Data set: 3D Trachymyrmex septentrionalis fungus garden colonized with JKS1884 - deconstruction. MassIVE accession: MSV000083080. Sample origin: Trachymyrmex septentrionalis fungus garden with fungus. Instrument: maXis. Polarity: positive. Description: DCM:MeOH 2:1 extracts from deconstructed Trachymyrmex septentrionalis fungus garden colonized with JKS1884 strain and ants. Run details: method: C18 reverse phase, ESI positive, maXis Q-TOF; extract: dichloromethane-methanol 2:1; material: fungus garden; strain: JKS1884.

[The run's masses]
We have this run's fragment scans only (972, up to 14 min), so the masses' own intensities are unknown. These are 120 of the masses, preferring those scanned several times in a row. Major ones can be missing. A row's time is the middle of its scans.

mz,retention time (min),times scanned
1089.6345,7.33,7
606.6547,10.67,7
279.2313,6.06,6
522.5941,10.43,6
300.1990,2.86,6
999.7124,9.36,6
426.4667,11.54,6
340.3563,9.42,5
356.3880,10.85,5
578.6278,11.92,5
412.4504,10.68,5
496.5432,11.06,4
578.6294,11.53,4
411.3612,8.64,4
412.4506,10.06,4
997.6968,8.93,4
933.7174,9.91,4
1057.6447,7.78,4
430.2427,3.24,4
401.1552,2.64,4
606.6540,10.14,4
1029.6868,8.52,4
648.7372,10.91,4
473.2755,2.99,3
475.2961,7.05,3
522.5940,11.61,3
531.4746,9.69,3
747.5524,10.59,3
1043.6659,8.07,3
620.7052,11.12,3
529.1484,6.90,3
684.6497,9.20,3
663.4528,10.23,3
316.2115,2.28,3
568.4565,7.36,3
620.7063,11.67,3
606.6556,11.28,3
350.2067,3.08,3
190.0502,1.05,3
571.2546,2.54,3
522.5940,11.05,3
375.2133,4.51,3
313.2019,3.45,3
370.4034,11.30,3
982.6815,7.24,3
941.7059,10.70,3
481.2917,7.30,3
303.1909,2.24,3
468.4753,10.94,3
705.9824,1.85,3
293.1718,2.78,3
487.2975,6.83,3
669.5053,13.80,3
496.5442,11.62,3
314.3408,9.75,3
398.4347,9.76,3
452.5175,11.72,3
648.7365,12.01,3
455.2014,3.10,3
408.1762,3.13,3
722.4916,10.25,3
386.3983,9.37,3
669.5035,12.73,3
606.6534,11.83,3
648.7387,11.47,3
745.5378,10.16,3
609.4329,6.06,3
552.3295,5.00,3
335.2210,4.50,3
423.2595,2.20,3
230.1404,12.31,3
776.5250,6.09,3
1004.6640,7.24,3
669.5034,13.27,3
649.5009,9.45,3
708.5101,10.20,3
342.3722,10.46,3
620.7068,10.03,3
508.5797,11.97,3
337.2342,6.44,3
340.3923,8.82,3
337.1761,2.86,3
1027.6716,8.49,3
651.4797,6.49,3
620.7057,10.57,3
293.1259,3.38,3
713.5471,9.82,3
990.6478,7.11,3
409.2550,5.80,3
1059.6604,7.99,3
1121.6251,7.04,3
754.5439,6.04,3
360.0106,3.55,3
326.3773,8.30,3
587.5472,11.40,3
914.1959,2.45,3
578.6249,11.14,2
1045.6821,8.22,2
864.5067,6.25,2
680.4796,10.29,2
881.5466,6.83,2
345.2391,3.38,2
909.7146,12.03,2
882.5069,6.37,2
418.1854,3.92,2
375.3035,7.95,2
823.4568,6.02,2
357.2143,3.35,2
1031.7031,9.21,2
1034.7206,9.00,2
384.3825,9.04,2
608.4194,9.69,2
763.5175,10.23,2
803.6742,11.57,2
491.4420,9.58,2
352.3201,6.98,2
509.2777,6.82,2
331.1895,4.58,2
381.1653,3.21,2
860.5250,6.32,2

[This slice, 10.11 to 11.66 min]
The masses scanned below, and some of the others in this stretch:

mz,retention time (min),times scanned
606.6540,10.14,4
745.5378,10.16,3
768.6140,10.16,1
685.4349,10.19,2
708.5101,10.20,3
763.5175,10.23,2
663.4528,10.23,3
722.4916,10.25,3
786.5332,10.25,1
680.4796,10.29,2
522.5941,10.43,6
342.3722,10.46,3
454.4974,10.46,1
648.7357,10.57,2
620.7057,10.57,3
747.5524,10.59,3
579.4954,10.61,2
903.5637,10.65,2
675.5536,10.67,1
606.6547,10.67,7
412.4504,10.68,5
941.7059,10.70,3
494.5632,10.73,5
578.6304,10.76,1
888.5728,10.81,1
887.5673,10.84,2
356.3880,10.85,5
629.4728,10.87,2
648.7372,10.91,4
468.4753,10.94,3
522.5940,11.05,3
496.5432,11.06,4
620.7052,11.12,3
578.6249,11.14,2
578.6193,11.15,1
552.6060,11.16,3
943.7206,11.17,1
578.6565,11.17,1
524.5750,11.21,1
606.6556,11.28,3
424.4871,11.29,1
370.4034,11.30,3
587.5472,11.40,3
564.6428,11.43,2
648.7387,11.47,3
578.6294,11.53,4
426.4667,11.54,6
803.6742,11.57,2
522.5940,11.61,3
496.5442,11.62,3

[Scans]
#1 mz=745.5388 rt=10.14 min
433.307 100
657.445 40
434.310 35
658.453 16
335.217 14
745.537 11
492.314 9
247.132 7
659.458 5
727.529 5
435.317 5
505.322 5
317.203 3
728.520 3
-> Peaks explained: 657.445 C38H54FN8O+, 335.217 C24H28F+. Best formula C42H65FN10O as [M+H]+; not identified further.

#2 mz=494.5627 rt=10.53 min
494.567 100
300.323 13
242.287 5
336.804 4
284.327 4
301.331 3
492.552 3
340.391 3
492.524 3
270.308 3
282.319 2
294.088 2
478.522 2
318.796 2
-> Ion formula probably C34H72N+. This scan alone may not settle the call.

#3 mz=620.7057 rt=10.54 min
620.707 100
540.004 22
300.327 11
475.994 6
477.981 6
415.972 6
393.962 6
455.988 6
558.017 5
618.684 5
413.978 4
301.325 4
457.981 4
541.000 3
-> Reads as inorganic or metal-containing ion. (p = 0.65)

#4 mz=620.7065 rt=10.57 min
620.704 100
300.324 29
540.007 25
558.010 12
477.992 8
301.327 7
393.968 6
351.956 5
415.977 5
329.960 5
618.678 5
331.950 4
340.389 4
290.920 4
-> Reads as inorganic or metal-containing ion. This scan alone may not settle the call. (p = 0.77)

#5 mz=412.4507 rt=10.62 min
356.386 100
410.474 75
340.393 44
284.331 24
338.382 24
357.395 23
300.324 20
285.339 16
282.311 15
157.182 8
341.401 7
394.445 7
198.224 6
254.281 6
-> Composition C27H58NO+; not identified further. This scan alone may not settle the call.

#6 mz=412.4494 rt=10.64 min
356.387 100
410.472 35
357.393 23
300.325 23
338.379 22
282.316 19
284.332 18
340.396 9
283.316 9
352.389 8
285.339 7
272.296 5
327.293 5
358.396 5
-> Ion formula probably C27H58NO+. This scan alone may not settle the call.

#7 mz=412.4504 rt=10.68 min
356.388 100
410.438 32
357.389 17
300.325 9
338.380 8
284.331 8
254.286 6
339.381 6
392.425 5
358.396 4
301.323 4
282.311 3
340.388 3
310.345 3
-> Composition C27H58NO+; not identified further. This scan alone may not settle the call.

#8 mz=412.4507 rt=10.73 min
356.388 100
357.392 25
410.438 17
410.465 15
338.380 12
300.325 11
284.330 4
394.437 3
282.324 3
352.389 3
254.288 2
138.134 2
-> Composition C27H58NO+; not identified further. This scan alone may not settle the call.

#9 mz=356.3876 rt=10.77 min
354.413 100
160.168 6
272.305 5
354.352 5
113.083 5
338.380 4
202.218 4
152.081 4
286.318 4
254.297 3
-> Fragments: 338.380 C23H48N+, 202.218 C12H28NO+. Ion formula probably C23H50NO+. Some main peaks are unassigned, so the spectrum may be mixed.

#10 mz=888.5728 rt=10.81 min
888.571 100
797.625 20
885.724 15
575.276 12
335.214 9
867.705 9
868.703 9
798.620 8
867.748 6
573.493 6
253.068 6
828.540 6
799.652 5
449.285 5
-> Ion formula probably C55H75N4O6+. The selected precursor is its M+1 isotope peak.

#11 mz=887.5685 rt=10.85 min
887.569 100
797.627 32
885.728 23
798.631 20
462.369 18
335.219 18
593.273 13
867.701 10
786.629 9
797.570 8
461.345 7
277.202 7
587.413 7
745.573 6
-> Ion formula probably C55H75N4O6+. This scan alone may not settle the call.

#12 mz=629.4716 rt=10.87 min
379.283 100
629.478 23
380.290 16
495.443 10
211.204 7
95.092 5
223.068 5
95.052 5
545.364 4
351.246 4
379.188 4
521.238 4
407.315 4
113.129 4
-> Ion formula probably C37H66NaO6+.

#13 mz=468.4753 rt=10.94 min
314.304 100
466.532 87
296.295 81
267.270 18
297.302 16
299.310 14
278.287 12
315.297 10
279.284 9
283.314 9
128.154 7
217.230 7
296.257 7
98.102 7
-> Ion formula probably C30H62NO2+. This scan alone may not settle the call.

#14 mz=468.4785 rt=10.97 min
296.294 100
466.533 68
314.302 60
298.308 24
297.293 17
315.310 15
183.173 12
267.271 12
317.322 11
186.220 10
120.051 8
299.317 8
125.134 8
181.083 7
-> Ion formula probably C30H62NO2+. This scan alone may not settle the call.

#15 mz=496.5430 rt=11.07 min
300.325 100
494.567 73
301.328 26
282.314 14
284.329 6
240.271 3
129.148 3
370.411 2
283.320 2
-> Ion formula probably C33H70NO+. This scan alone may not settle the call.

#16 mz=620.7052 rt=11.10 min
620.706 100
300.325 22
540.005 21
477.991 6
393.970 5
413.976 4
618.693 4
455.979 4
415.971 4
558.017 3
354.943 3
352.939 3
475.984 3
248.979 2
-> Reads as inorganic or metal-containing ion. This scan alone may not settle the call. (p = 0.78)

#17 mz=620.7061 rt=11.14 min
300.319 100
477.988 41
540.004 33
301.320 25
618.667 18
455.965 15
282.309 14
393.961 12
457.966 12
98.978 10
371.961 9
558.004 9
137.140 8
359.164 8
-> Reads as inorganic or metal-containing ion. This scan alone may not settle the call. (p = 0.78)

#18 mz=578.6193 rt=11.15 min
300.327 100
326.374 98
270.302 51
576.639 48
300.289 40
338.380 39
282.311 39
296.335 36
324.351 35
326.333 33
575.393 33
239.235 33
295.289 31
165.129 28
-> Ion formula probably C39H80NO+. This scan alone may not settle the call.

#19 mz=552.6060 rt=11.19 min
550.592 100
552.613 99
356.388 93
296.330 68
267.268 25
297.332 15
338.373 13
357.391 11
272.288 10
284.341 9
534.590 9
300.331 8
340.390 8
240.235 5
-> Composition C37H78NO+; not identified further. This scan alone may not settle the call.

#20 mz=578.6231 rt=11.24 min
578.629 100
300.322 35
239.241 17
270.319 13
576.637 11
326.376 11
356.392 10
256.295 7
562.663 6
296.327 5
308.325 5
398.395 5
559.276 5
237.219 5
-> Ion formula probably C39H80NO+. This scan alone may not settle the call.

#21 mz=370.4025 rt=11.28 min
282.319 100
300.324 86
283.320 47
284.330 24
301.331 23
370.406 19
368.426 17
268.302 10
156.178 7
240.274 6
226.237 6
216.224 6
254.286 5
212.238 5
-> Ion formula probably C24H52NO+. This scan alone may not settle the call. Some main peaks are unassigned, so the spectrum may be mixed.

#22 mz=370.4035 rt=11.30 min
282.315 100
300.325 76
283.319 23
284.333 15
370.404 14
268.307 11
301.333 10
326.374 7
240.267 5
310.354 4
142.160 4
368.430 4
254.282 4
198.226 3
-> Ion formula probably C24H52NO+. This scan alone may not settle the call.

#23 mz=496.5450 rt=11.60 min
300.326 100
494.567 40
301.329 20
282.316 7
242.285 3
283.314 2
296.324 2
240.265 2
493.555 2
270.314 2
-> Assigned product ions: 300.326 C19H42NO+, 282.316 C19H40N+. Composition C33H70NO+; not identified further. (p = 1.00)

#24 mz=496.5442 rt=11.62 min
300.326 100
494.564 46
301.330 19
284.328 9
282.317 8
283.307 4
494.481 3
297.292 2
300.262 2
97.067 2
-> Assigned product ions: 300.326 C19H42NO+, 282.317 C19H40N+. Composition C33H70NO+; not identified further. (p = 1.00)

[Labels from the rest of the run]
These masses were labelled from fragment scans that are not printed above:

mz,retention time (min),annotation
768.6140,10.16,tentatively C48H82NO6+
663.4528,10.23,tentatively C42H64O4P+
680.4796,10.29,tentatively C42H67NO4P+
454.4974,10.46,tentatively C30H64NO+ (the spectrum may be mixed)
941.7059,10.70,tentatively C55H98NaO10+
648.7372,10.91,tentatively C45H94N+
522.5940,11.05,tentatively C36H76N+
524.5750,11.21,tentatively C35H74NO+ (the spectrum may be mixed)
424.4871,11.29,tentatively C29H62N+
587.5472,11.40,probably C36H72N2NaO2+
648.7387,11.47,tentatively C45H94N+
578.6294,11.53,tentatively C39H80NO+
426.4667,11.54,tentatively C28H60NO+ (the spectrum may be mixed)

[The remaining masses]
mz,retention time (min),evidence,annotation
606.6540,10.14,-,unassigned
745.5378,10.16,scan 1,probably C42H65FN10O [M+H]+
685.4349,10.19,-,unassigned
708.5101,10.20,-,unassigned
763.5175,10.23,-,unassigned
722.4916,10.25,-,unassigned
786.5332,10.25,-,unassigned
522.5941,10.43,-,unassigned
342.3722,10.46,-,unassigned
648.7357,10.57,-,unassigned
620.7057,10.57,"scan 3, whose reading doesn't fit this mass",unassigned
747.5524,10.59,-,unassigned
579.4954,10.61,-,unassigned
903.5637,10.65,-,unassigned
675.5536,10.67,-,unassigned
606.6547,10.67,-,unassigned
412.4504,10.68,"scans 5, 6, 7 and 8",probably C27H58NO+
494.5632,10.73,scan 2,tentatively C34H72N+
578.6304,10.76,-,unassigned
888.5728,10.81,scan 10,perhaps an isotope peak of C55H75N4O6+
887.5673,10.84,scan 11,tentatively C55H75N4O6+
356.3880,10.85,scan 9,tentatively C23H50NO+ (the spectrum may be mixed)
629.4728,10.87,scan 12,tentatively C37H66NaO6+
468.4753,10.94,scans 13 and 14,tentatively C30H62NO2+
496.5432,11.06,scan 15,tentatively C33H70NO+
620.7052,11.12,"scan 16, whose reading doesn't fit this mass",unassigned
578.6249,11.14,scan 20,tentatively C39H80NO+
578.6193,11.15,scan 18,tentatively C39H80NO+
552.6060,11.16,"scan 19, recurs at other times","probably C37H78NO+ (perhaps background, or a peak's tail)"
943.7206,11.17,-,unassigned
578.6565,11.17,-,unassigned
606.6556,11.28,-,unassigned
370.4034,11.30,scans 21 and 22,tentatively C24H52NO+ (the spectrum may be mixed)
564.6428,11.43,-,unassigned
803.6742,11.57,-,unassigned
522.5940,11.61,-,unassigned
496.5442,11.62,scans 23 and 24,C33H70NO+